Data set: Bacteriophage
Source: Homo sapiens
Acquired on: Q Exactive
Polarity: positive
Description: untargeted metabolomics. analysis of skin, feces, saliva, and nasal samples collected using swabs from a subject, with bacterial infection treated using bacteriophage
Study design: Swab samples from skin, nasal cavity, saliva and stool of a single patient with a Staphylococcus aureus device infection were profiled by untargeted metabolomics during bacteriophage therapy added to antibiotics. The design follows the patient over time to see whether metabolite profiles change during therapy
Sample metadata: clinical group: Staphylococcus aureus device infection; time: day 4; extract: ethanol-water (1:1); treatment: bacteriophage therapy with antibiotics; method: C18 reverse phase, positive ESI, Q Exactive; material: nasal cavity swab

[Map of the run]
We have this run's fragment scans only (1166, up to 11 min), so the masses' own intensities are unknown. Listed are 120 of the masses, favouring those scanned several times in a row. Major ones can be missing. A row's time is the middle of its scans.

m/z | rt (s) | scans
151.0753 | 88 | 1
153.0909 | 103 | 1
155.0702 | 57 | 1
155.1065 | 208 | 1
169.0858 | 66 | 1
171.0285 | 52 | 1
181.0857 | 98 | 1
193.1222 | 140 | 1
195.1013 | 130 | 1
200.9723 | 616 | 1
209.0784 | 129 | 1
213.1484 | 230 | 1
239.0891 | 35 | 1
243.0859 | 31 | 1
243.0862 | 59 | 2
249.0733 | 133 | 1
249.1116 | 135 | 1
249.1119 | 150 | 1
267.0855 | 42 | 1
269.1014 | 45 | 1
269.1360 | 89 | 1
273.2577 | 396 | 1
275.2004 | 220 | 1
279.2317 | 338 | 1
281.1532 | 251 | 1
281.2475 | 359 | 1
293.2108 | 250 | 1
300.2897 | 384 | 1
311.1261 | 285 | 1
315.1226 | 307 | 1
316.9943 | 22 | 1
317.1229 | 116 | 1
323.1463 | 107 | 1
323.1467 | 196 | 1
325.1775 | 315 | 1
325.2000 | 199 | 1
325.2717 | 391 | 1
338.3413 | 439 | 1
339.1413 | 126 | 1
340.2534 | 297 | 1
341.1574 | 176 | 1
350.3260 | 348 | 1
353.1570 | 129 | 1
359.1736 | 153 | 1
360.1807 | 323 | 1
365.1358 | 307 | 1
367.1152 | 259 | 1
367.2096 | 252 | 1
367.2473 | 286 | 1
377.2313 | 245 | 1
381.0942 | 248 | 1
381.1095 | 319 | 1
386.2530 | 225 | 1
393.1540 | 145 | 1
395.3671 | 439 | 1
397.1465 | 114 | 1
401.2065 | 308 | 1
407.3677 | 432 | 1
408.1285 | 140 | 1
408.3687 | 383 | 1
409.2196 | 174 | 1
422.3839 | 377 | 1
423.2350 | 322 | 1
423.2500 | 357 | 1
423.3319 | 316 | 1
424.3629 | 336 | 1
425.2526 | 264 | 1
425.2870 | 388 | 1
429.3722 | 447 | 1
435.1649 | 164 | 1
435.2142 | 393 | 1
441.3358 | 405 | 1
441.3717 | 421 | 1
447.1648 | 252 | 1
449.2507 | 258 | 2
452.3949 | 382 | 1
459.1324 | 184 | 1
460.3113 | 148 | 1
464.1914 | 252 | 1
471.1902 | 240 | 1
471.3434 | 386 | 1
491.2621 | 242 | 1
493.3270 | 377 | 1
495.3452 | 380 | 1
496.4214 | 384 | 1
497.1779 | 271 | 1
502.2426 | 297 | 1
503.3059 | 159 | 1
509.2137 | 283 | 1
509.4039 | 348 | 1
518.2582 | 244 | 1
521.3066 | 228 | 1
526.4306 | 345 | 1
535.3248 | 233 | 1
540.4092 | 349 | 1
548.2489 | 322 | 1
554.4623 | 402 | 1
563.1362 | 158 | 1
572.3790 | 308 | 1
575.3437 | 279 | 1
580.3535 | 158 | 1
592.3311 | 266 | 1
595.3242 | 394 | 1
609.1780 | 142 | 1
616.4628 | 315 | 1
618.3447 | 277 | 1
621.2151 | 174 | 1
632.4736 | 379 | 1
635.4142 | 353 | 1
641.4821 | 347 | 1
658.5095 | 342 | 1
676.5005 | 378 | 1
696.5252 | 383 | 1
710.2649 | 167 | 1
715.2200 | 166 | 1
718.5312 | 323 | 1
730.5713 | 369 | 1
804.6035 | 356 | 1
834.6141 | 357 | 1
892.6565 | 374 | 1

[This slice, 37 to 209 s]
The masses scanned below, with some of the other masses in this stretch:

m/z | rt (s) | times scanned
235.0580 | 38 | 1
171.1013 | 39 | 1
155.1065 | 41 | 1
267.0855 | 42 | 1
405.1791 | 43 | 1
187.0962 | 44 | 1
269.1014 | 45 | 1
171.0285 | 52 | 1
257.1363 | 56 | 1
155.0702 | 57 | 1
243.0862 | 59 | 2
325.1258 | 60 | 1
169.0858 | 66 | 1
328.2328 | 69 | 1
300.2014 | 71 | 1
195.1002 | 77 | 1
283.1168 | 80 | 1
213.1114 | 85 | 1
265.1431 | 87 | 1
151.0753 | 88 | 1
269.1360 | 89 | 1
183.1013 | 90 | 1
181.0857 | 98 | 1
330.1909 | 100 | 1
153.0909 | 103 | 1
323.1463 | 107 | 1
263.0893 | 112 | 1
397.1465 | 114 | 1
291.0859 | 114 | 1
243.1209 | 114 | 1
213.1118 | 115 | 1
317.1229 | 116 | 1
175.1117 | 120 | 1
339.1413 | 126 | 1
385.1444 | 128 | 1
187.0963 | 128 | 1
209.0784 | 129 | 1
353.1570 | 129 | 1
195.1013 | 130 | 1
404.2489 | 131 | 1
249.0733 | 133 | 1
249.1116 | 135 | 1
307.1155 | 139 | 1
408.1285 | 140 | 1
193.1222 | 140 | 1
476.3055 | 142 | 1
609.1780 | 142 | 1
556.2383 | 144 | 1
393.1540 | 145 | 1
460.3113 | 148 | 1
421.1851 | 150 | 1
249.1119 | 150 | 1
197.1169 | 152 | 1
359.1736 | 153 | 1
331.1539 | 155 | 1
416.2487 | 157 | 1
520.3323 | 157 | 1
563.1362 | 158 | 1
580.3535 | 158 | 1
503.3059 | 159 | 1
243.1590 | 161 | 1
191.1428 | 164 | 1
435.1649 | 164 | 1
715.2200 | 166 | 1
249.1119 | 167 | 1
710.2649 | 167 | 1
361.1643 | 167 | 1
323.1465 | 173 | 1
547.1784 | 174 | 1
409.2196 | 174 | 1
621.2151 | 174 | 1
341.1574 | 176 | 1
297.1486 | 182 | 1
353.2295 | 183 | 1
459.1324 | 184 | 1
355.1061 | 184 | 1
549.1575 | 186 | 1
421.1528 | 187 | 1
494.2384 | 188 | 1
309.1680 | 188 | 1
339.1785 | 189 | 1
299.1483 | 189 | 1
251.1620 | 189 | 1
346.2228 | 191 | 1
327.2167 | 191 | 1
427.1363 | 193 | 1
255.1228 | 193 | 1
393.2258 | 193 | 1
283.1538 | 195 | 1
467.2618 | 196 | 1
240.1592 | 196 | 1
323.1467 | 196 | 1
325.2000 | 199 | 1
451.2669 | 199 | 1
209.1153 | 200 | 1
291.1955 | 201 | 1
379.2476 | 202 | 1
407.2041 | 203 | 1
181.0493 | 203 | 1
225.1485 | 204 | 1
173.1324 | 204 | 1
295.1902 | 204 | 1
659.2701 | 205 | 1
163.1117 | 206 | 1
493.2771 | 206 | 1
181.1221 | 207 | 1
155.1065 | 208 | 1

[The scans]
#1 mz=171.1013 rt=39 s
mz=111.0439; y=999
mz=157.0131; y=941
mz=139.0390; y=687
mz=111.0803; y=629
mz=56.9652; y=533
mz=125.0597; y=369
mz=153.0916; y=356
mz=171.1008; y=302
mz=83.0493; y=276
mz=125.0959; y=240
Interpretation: C9H15O3+; most likely C9H14O3 as [M+H]+. No structure assigned.
Peak assignments: 171.1008: C9H15O3+ precursor; 153.0916: C9H13O2+; 125.0959: C8H13O+; 125.0597: C7H9O2+; 111.0803: C7H11O+; 111.0439: C6H7O2+; 83.0493: C5H7O+

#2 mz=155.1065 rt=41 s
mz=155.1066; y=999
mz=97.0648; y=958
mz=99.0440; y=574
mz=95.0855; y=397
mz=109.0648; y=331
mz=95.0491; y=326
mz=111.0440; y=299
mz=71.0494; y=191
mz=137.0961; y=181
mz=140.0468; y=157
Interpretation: C9H15O2+; most likely C9H14O2 as [M+H]+. No structure assigned.
Peak assignments: 155.1066: C9H15O2+ precursor; 137.0961: C9H13O+; 111.0440: C6H7O2+; 109.0648: C7H9O+; 99.0440: C5H7O2+; 97.0648: C6H9O+; 95.0855: C7H11+; 95.0491: C6H7O+; 71.0494: C4H7O+

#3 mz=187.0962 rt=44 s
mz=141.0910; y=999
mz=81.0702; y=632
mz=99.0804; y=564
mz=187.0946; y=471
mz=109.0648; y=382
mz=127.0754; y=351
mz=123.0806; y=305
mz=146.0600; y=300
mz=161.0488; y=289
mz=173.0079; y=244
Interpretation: C9H15O4+; most likely C9H14O4 as [M+H]+. No structure assigned.
Peak assignments: 187.0946: C9H15O4+ precursor; 141.0910: C8H13O2+; 127.0754: C7H11O2+; 123.0806: C8H11O+; 109.0648: C7H9O+; 99.0804: C6H11O+; 81.0702: C6H9+

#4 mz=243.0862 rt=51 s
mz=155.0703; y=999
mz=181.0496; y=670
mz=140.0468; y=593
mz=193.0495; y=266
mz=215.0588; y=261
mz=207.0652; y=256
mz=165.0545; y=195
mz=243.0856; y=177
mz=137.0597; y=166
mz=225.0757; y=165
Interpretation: C11H15O6+; most likely C11H14O6 as [M+H]+. No structure assigned. Likely class: Organooxygen compounds.
Peak assignments: 243.0856: C11H15O6+ precursor; 225.0757: C11H13O5+; 207.0652: C11H11O4+; 193.0495: C10H9O4+; 181.0496: C9H9O4+; 165.0545: C9H9O3+; 155.0703: C8H11O3+; 140.0468: C7H8O3+•; 137.0597: C8H9O2+
Ranked candidates for C11H14O6 [M+H]+: 2,3-dihydroxy-1-(4-hydroxy-3,5-dimethoxyphenyl)propan-1-one, COc1cc(C(=O)C(O)CO)cc(OC)c1O, p=0.48; methyl 2-hydroxy-2-(4-hydroxy-3,5-dimethoxyphenyl)acetate, COC(=O)C(O)c1cc(OC)c(O)c(OC)c1, p=0.04; none of these, p=0.48

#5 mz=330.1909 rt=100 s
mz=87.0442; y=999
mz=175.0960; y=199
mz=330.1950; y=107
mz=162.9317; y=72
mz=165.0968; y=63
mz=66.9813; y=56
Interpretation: The ion is C16H28NO6+.
Peak assignments: 330.1950: C16H28NO6+ precursor; 175.0960: C8H15O4+; 87.0442: C4H7O2+

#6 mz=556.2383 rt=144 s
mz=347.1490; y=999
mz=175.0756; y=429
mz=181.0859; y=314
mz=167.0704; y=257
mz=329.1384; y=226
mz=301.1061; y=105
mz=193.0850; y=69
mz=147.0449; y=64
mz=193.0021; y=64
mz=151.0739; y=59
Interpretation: C26H38NO12+; most likely C26H34O12 as [M+NH4]+. No structure assigned. Likely class: 2-arylbenzofuran flavonoids.
Peak assignments: 347.1490: C19H23O6+; 329.1384: C19H21O5+; 301.1061: C17H17O5+; 193.0850: C11H13O3+; 181.0859: C10H13O3+; 175.0756: C11H11O2+; 167.0704: C9H11O3+; 147.0449: C9H7O2+

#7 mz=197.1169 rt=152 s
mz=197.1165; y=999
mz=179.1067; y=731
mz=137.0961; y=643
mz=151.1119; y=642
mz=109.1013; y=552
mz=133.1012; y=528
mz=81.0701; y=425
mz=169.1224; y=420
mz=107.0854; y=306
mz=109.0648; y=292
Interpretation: Level 3: related to the [M+H-H2O]+ ion of 5-(6-Methyl-6-hydroxyheptyl)furan-2(5H)-one, CC(C)(O)CCCCCC1C=CC(=O)O1, with +O -CH2 (+1.9793 Da). Ion formula C11H17O3+. The scaffold is a hypothesis.
Peak assignments: 197.1165: C11H17O3+ precursor; 179.1067: C11H15O2+; 151.1119: C10H15O+; 137.0961: C9H13O+; 133.1012: C10H13+; 109.1013: C8H13+; 109.0648: C7H9O+; 107.0854: C8H11+; 81.0701: C6H9+

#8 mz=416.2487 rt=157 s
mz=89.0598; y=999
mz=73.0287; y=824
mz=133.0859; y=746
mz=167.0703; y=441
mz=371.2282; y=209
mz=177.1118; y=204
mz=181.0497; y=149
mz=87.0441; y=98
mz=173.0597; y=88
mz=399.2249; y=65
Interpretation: C17H38NO10+; most likely C17H34O10 as [M+NH4]+. No structure assigned.
Peak assignments: 371.2282: C16H35O9+; 181.0497: C9H9O4+; 177.1118: C8H17O4+; 173.0597: C11H9O2+; 167.0703: C9H11O3+; 133.0859: C6H13O3+; 89.0598: C4H9O2+; 87.0441: C4H7O2+; 73.0287: C3H5O2+
Ranked candidates for C17H34O10 [M+NH4]+: O=COCCOCCOCCOCCOCCOCCOCCOCCO (in silico), p=0.13; O=C(O)CCOCCOCCOCCOCCOCCOCCOCCO, p=0.06; COC(=O)COCCOCCOCCOCCOCCOCCOCCO, p=0.03; none of these, p=0.78

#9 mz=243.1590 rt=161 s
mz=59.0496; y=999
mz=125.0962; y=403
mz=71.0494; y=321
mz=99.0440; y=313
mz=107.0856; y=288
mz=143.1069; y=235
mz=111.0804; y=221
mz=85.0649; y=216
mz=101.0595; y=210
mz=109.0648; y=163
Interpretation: The ion is C13H23O4+.
Peak assignments: 143.1069: C8H15O2+; 125.0962: C8H13O+; 111.0804: C7H11O+; 109.0648: C7H9O+; 107.0856: C8H11+; 101.0595: C5H9O2+; 99.0440: C5H7O2+; 85.0649: C5H9O+; 71.0494: C4H7O+; 59.0496: C3H7O+

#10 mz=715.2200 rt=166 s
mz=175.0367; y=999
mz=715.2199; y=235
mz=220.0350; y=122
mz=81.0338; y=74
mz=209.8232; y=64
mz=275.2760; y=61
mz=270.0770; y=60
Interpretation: C33H40NaO16+; most likely C33H40O16 as [M+Na]+. No structure assigned. Likely class: Tannins. Another ion of the same compound would help confirm this.
Peak assignments: 715.2199: C33H40NaO16+ precursor; 220.0350: C9H9NaO5+•; 175.0367: C8H8NaO3+; 81.0338: C5H5O+

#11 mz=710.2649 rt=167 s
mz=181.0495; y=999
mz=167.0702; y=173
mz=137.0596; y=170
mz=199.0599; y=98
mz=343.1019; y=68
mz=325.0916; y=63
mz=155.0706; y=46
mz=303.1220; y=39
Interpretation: Appears at about the same time as scan 10, and together they fit one molecule, C33H40O16, as [M+Na]+ there and [M+NH4]+ here. The ion is then C33H44NO16+.
Peak assignments: 343.1019: C15H19O9+; 325.0916: C15H17O8+; 199.0599: C9H11O5+; 181.0495: C9H9O4+; 167.0702: C9H11O3+; 155.0706: C8H11O3+; 137.0596: C8H9O2+

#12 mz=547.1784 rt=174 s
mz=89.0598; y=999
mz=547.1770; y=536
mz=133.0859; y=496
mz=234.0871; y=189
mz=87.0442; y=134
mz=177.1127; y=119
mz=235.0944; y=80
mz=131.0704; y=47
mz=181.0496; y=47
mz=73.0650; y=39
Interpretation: C25H32NaO12+; most likely C25H32O12 as [M+Na]+. No structure assigned.
Peak assignments: 547.1770: C25H32NaO12+ precursor; 235.0944: C11H16NaO4+; 234.0871: C11H15NaO4+•; 181.0496: C9H9O4+; 177.1127: C8H17O4+; 133.0859: C6H13O3+; 131.0704: C6H11O3+; 89.0598: C4H9O2+; 87.0442: C4H7O2+
Ranked candidates for C25H32O12 [M+Na]+: COc1cc(C(=O)OCC2OC(Oc3c(OC)cc(CCCO)cc3OC)C(O)C(O)C2O)ccc1O (in silico), p=0.21; none of these, p=0.79

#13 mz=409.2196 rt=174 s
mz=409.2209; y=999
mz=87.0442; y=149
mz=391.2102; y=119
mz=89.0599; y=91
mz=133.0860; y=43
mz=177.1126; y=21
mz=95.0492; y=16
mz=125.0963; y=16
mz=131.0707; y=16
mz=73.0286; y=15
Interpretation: C20H34NaO7+; most likely C20H34O7 as [M+Na]+. No structure assigned.
Peak assignments: 409.2209: C20H34NaO7+ precursor; 391.2102: C20H32NaO6+; 177.1126: C8H17O4+; 133.0860: C6H13O3+; 131.0707: C6H11O3+; 125.0963: C8H13O+; 95.0492: C6H7O+; 89.0599: C4H9O2+; 87.0442: C4H7O2+; 73.0286: C3H5O2+
Ranked candidates for C20H34O7 [M+Na]+: Rhodojaponin VI, CC1(O)CC23CC(O)C4(O)C(C(O)C(O)C4(C)C)C(C)(O)C2CCC1C3O, p=0.08; Kalmitoxin I, CC1(O)CC23C(O)C1CCC2C(C)(O)C1CC(O)C(C)(C)C1(O)C(O)C3O, p=0.03; none of these, p=0.89

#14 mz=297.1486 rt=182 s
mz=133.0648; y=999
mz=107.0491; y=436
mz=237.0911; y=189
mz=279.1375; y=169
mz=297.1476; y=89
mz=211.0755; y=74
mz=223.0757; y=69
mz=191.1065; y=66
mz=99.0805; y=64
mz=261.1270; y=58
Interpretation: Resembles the [M+H-H2O]+ spectrum of Enterolactone (O=C1OCC(Cc2cccc(O)c2)C1Cc1cccc(O)c1, m/z 281.1172); the precursor differs by +CH4. That gives C19H21O3+. The link is tentative.
Peak assignments: 297.1476: C19H21O3+ precursor; 279.1375: C19H19O2+; 261.1270: C19H17O+; 133.0648: C9H9O+; 107.0491: C7H7O+

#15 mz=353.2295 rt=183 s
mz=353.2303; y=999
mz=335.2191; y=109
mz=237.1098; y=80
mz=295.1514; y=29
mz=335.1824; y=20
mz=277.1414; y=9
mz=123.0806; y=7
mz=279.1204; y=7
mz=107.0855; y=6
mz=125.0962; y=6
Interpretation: C18H34NaO5+; most likely C18H34O5 as [M+Na]+. No structure assigned.
Peak assignments: 353.2303: C18H34NaO5+ precursor; 335.2191: C18H32NaO4+; 295.1514: C14H24NaO5+; 237.1098: C11H18NaO4+; 125.0962: C8H13O+; 123.0806: C8H11O+; 107.0855: C8H11+

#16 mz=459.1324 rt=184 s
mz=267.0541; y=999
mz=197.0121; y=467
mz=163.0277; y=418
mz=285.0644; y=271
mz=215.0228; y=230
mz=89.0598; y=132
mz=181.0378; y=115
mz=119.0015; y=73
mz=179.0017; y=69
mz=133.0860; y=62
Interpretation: Fragments with one fitting formula: 133.0860 C6H13O3+, 89.0598 C4H9O2+.

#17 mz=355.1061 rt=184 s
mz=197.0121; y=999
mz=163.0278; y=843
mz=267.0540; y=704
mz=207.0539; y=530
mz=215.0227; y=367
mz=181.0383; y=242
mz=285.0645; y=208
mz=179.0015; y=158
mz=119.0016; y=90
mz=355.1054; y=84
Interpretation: Reads as metal adduct ion.

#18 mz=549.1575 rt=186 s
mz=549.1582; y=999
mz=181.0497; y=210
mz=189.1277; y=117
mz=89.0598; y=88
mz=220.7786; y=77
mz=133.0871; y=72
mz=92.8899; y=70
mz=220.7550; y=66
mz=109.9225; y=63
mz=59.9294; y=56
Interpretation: Ion formula probably C24H30NaO13+. A better scan would help confirm this.
Peak assignments: 549.1582: C24H30NaO13+ precursor; 189.1277: C13H17O+; 181.0497: C9H9O4+; 89.0598: C4H9O2+

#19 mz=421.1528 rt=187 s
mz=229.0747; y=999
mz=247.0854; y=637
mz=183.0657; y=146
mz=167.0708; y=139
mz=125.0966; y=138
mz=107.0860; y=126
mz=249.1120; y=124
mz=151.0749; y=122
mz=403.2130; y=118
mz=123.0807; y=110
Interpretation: Fragments with one fitting formula: 167.0708 C9H11O3+, 125.0966 C8H13O+, 123.0807 C8H11O+, 107.0860 C8H11+.

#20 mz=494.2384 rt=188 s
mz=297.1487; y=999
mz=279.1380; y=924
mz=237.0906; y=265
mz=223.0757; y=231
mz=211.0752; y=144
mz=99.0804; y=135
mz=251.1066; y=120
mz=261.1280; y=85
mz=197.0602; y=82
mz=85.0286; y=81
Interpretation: [M+NH4]+ of C25H32O9; a weak lead is OCC1OC(OC2CCc3ccc(O)c(c3)-c3cc(ccc3O)CCC(O)C2)C(O)C(O)C1O or something close to it.
Peak assignments: 297.1487: C19H21O3+; 261.1280: C19H17O+; 251.1066: C17H15O2+; 237.0906: C16H13O2+; 223.0757: C15H11O2+; 211.0752: C14H11O2+; 197.0602: C13H9O2+; 99.0804: C6H11O+; 85.0286: C4H5O2+
Ranked candidates for C25H32O9 [M+NH4]+: OCC1OC(OC2CCc3ccc(O)c(c3)-c3cc(ccc3O)CCC(O)C2)C(O)C(O)C1O, p=0.26; none of these, p=0.74

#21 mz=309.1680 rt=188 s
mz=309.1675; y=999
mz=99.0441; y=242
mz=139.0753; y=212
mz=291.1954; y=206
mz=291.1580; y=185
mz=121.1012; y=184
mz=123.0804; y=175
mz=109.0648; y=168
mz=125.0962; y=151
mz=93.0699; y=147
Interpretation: Neutral losses: H2O to 291.1580. Fragments with one fitting formula: 125.0962 C8H13O+, 123.0804 C8H11O+, 121.1012 C9H13+, 109.0648 C7H9O+, 99.0441 C5H7O2+, 93.0699 C7H9+.

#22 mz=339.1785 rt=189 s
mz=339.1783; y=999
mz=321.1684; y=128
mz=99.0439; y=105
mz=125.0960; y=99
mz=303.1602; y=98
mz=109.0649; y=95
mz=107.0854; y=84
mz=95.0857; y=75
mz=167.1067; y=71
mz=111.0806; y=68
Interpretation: Ion formula probably C16H28NaO6+. Another ion of the same compound would help confirm this.
Peak assignments: 339.1783: C16H28NaO6+ precursor; 167.1067: C10H15O2+; 125.0960: C8H13O+; 111.0806: C7H11O+; 109.0649: C7H9O+; 107.0854: C8H11+; 99.0439: C5H7O2+; 95.0857: C7H11+

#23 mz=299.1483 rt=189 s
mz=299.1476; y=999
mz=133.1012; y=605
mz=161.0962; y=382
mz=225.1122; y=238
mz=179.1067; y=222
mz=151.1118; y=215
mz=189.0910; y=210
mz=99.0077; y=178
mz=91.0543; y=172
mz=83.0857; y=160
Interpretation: C15H23O6+; most likely C15H22O6 as [M+H]+. No structure assigned.
Peak assignments: 299.1476: C15H23O6+ precursor; 225.1122: C12H17O4+; 189.0910: C12H13O2+; 179.1067: C11H15O2+; 161.0962: C11H13O+; 151.1118: C10H15O+; 133.1012: C10H13+; 99.0077: C4H3O3+; 91.0543: C7H7+; 83.0857: C6H11+

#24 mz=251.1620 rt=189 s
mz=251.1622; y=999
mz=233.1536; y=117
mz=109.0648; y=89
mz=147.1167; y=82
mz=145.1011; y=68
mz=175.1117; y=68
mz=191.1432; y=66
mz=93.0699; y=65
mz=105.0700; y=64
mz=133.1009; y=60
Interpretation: Fragments with one fitting formula: 147.1167 C11H15+, 133.1009 C10H13+.

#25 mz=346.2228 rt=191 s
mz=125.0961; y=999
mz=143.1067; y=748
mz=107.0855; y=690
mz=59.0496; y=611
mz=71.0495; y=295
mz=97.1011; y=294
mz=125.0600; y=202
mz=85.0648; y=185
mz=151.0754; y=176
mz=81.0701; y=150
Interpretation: C17H32NO6+; most likely C17H28O6 as [M+NH4]+. No structure assigned.
Peak assignments: 151.0754: C9H11O2+; 143.1067: C8H15O2+; 125.0961: C8H13O+; 125.0600: C7H9O2+; 107.0855: C8H11+; 97.1011: C7H13+; 85.0648: C5H9O+; 81.0701: C6H9+; 71.0495: C4H7O+; 59.0496: C3H7O+

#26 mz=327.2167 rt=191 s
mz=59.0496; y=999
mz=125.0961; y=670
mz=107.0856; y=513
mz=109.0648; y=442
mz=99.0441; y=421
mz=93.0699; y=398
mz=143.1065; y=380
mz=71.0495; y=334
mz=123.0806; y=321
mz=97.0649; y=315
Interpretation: C18H31O5+; most likely C18H30O5 as [M+H]+. No structure assigned.
Peak assignments: 143.1065: C8H15O2+; 125.0961: C8H13O+; 123.0806: C8H11O+; 109.0648: C7H9O+; 107.0856: C8H11+; 99.0441: C5H7O2+; 97.0649: C6H9O+; 93.0699: C7H9+; 71.0495: C4H7O+; 59.0496: C3H7O+

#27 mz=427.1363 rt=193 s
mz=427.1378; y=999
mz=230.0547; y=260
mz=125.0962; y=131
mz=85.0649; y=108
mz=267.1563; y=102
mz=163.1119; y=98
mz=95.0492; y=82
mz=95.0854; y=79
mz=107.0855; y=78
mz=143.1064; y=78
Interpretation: Ion formula probably C21H24NaO8+.
Peak assignments: 427.1378: C21H24NaO8+ precursor; 230.0547: C11H11NaO4+•; 163.1119: C11H15O+; 143.1064: C8H15O2+; 125.0962: C8H13O+; 107.0855: C8H11+; 95.0854: C7H11+; 95.0492: C6H7O+; 85.0649: C5H9O+

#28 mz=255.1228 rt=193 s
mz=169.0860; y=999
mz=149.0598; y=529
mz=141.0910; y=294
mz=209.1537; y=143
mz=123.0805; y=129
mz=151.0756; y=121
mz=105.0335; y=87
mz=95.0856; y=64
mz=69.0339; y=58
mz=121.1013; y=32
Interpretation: C13H19O5+; most likely C13H18O5 as [M+H]+. No structure assigned.
Peak assignments: 169.0860: C9H13O3+; 151.0756: C9H11O2+; 149.0598: C9H9O2+; 141.0910: C8H13O2+; 123.0805: C8H11O+; 105.0335: C7H5O+; 95.0856: C7H11+; 69.0339: C4H5O+

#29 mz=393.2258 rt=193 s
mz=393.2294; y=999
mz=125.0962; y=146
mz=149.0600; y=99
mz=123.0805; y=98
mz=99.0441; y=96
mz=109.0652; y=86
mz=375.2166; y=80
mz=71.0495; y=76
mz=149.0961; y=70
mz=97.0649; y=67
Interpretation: Neutral losses: H2O to 375.2166. Ranked ion formulas (unconfirmed): C22H33O6+, score 0.71. If C22H33O6+: assigned product ions: 375.2166 C22H31O5+, 149.0961 C10H13O+, 149.0600 C9H9O2+, 125.0962 C8H13O+, 123.0805 C8H11O+, 109.0652 C7H9O+, 99.0441 C5H7O2+, 97.0649 C6H9O+, 71.0495 C4H7O+.

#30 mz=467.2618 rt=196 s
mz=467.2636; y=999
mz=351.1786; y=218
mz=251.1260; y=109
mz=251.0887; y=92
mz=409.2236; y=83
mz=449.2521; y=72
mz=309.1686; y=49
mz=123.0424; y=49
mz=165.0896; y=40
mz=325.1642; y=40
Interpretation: C23H40NaO8+; most likely C23H40O8 as [M+Na]+. No structure assigned.
Peak assignments: 467.2636: C23H40NaO8+ precursor; 449.2521: C23H38NaO7+; 351.1786: C17H28NaO6+; 325.1642: C17H25O6+; 309.1686: C17H25O5+; 251.1260: C12H20NaO4+; 251.0887: C11H16NaO5+; 165.0896: C8H14NaO2+; 123.0424: C5H8NaO2+

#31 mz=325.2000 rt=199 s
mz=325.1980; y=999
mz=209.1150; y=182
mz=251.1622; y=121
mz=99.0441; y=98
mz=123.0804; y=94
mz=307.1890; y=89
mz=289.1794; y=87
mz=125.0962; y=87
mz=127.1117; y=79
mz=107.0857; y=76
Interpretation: Neutral losses: H2O to 307.1890, 2 H2O to 289.1794. Fragments with one fitting formula: 127.1117 C8H15O+, 125.0962 C8H13O+, 123.0804 C8H11O+, 107.0857 C8H11+, 99.0441 C5H7O2+.

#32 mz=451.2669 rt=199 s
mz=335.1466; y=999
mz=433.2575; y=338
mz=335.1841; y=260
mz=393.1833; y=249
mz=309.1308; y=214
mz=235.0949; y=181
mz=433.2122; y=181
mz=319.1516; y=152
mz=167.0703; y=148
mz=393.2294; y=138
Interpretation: Ion formula probably C23H40NaO7+. A better scan would help confirm this.
Peak assignments: 335.1466: C16H24NaO6+; 319.1516: C16H24NaO5+; 309.1308: C14H22NaO6+; 235.0949: C11H16NaO4+; 167.0703: C9H11O3+

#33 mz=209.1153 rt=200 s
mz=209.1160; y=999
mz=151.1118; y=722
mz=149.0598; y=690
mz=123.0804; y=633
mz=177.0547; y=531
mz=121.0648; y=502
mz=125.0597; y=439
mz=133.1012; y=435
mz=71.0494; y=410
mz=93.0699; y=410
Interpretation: Ion formula probably C10H18NaO3+. The call may need more than this one scan.
Peak assignments: 209.1160: C10H18NaO3+ precursor; 151.1118: C10H15O+; 133.1012: C10H13+; 125.0597: C7H9O2+; 123.0804: C8H11O+; 121.0648: C8H9O+; 93.0699: C7H9+; 71.0494: C4H7O+

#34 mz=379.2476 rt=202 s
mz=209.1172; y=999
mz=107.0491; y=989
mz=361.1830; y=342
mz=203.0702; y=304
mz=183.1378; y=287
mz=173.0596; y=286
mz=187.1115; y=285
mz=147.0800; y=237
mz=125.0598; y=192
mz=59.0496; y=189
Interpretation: C22H35O5+; most likely C22H34O5 as [M+H]+. No structure assigned.
Peak assignments: 209.1172: C12H17O3+; 203.0702: C12H11O3+; 187.1115: C13H15O+; 183.1378: C11H19O2+; 173.0596: C11H9O2+; 147.0800: C10H11O+; 125.0598: C7H9O2+; 107.0491: C7H7O+; 59.0496: C3H7O+

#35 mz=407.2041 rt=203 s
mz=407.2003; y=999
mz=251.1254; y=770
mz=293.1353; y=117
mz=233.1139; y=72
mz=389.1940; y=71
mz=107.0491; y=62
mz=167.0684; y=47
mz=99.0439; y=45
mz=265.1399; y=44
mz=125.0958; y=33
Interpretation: Fragments with one fitting formula: 107.0491 C7H7O+, 99.0439 C5H7O2+.

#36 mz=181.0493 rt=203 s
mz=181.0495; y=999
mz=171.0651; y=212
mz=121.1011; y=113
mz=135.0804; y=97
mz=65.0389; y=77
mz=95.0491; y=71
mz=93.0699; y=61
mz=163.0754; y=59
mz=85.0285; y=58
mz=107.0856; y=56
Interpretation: [M+H-H2O]+ of C9H10O5; best candidate, uncertain: Syringic acid, COc1cc(C(=O)O)cc(OC)c1O.
Peak assignments: 181.0495: C9H9O4+ precursor; 95.0491: C6H7O+; 93.0699: C7H9+; 85.0285: C4H5O2+; 65.0389: C5H5+
Ranked candidates for C9H10O5 [M+H-H2O]+: Syringic acid, COc1cc(C(=O)O)cc(OC)c1O, p=0.56; 3-Hydroxy-4,5-dimethoxybenzoic acid, COc1cc(C(=O)O)cc(O)c1OC, p=0.05; none of these, p=0.39

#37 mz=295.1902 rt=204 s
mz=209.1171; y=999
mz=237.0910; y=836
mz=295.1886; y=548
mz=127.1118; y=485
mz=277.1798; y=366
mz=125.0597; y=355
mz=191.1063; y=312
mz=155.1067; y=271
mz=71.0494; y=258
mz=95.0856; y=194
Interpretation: C17H27O4+; most likely C17H26O4 as [M+H]+. No structure assigned.
Peak assignments: 295.1886: C17H27O4+ precursor; 277.1798: C17H25O3+; 209.1171: C12H17O3+; 191.1063: C12H15O2+; 155.1067: C9H15O2+; 127.1118: C8H15O+; 125.0597: C7H9O2+; 95.0856: C7H11+; 71.0494: C4H7O+

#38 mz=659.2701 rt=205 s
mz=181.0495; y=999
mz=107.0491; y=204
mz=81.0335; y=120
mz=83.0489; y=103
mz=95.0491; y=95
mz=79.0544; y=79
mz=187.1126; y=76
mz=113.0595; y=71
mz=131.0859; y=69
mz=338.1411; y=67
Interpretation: Fragments with one fitting formula: 131.0859 C10H11+, 113.0595 C6H9O2+, 107.0491 C7H7O+, 95.0491 C6H7O+, 83.0489 C5H7O+, 81.0335 C5H5O+, 79.0544 C6H7+. Ranked ion formulas (unconfirmed): C35H39N4O9+, score 0.10.

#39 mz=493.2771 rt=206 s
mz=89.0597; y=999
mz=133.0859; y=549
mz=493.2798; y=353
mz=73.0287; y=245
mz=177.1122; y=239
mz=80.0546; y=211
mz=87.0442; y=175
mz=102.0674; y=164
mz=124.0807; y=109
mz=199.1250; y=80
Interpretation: Fragments with one fitting formula: 133.0859 C6H13O3+, 89.0597 C4H9O2+, 87.0442 C4H7O2+, 73.0287 C3H5O2+. Possible markers: 133.0859 (polyethylene glycol unit), 89.0597 (polyethylene glycol unit). Ranked ion formulas (unconfirmed): C25H42NaO8+, score 0.17.

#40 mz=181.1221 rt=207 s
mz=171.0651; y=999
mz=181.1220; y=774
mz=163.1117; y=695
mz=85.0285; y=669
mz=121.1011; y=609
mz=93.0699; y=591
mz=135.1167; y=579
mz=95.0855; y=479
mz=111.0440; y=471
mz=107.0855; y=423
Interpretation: The ion is C11H17O2+.
Peak assignments: 181.1220: C11H17O2+ precursor; 163.1117: C11H15O+; 135.1167: C10H15+; 121.1011: C9H13+; 111.0440: C6H7O2+; 107.0855: C8H11+; 95.0855: C7H11+; 93.0699: C7H9+; 85.0285: C4H5O2+

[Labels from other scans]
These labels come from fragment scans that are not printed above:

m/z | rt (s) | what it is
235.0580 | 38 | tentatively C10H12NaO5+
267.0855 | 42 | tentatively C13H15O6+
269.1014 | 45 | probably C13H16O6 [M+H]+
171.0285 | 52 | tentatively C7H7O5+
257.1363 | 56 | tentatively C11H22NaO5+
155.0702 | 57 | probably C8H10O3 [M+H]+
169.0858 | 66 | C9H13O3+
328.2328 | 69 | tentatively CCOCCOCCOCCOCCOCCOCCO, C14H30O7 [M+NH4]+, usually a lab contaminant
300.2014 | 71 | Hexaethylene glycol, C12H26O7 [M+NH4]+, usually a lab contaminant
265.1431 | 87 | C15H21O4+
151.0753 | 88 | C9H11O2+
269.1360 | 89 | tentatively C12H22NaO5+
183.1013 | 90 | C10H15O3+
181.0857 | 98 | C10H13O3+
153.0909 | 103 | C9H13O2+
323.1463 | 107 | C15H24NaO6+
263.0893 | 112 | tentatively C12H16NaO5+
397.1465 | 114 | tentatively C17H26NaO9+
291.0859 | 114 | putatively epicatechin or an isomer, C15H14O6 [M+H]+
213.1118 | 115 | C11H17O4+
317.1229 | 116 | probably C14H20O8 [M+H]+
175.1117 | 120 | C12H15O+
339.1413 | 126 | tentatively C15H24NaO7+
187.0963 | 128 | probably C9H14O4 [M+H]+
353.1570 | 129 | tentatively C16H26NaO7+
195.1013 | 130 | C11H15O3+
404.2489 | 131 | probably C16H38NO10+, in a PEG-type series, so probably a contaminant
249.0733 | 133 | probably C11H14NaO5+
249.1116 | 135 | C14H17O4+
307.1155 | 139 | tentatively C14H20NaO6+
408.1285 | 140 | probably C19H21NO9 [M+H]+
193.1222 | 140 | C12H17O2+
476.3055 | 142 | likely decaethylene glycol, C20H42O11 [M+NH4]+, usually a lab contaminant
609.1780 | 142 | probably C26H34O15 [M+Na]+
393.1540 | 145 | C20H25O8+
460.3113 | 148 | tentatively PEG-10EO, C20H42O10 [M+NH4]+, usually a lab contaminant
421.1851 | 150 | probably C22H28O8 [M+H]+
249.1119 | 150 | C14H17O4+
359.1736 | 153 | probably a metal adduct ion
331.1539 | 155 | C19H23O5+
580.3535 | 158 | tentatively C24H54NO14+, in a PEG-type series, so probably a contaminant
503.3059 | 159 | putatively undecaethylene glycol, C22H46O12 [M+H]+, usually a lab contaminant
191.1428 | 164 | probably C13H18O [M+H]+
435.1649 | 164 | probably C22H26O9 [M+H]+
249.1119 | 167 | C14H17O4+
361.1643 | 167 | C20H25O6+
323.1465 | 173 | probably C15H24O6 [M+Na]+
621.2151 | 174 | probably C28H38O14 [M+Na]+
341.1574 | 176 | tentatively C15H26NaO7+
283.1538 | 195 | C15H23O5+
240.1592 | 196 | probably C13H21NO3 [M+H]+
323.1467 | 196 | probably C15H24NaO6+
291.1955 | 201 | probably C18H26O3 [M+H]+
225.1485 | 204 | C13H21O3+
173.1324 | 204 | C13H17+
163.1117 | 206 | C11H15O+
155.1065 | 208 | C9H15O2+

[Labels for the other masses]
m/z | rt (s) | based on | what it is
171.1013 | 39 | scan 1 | probably C9H14O3 [M+H]+
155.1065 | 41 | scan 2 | probably C9H14O2 [M+H]+
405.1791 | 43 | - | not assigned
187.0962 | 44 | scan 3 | probably C9H14O4 [M+H]+
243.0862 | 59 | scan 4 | probably C11H14O6 [M+H]+
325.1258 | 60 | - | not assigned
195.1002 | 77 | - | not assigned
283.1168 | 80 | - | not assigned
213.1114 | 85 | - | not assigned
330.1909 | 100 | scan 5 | C16H28NO6+
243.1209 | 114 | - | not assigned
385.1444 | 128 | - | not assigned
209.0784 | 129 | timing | probably [M+Na]+ of the molecule that gives 187.0963 (C9H14O4)
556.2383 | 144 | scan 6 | probably C26H34O12 [M+NH4]+
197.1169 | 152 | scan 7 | C11H17O3+
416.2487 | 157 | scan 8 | probably C17H34O10 [M+NH4]+
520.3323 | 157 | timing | probably [M+NH4]+ of the molecule that gives 503.3059 (putatively undecaethylene glycol), usually a lab contaminant
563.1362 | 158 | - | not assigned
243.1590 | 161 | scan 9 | C13H23O4+
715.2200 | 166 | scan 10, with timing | probably [M+Na]+ of the molecule that gives 710.2649 (C33H40O16)
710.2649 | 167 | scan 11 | probably C33H40O16 [M+NH4]+
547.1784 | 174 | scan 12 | probably C25H32O12 [M+Na]+
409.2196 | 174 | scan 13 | probably C20H34O7 [M+Na]+
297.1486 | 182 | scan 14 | C19H21O3+
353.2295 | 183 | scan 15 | probably C18H34O5 [M+Na]+
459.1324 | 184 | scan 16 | not assigned
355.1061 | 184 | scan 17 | probably a metal adduct ion
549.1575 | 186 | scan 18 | tentatively C24H30NaO13+
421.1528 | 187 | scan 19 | not assigned
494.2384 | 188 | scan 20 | tentatively OCC1OC(OC2CCc3ccc(O)c(c3)-c3cc(ccc3O)CCC(O)C2)C(O)C(O)C1O or an isomer, C25H32O9 [M+NH4]+
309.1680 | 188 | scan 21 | not assigned
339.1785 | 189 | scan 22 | tentatively C16H28NaO6+
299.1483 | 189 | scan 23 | probably C15H22O6 [M+H]+
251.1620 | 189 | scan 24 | not assigned
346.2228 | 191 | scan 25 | probably C17H28O6 [M+NH4]+
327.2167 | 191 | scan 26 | probably C18H30O5 [M+H]+
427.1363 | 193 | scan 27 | tentatively C21H24NaO8+
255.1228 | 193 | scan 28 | probably C13H18O5 [M+H]+
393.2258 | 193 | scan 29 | not assigned
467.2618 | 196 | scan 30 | probably C23H40O8 [M+Na]+
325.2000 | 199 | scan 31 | not assigned
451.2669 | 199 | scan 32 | tentatively C23H40NaO7+
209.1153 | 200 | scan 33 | tentatively C10H18NaO3+
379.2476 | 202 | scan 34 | probably C22H34O5 [M+H]+
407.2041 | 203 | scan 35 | not assigned
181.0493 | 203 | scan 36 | tentatively Syringic acid, C9H10O5 [M+H-H2O]+
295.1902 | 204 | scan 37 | probably C17H26O4 [M+H]+
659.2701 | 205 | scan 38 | not assigned
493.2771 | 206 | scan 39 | not assigned
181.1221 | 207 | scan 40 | C11H17O2+

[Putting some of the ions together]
- At 128 s, 2 masses probably come from one molecule, C9H14O4: 187.0963 [M+H]+ and 209.0784 [M+Na]+.
- At 159 s, 2 masses probably come from one molecule, putatively undecaethylene glycol (C22H46O12), usually a lab contaminant: 503.3059 [M+H]+ and 520.3323 [M+NH4]+.
- At 167 s, 2 masses probably come from one molecule, C33H40O16: 710.2649 [M+NH4]+ and 715.2200 [M+Na]+.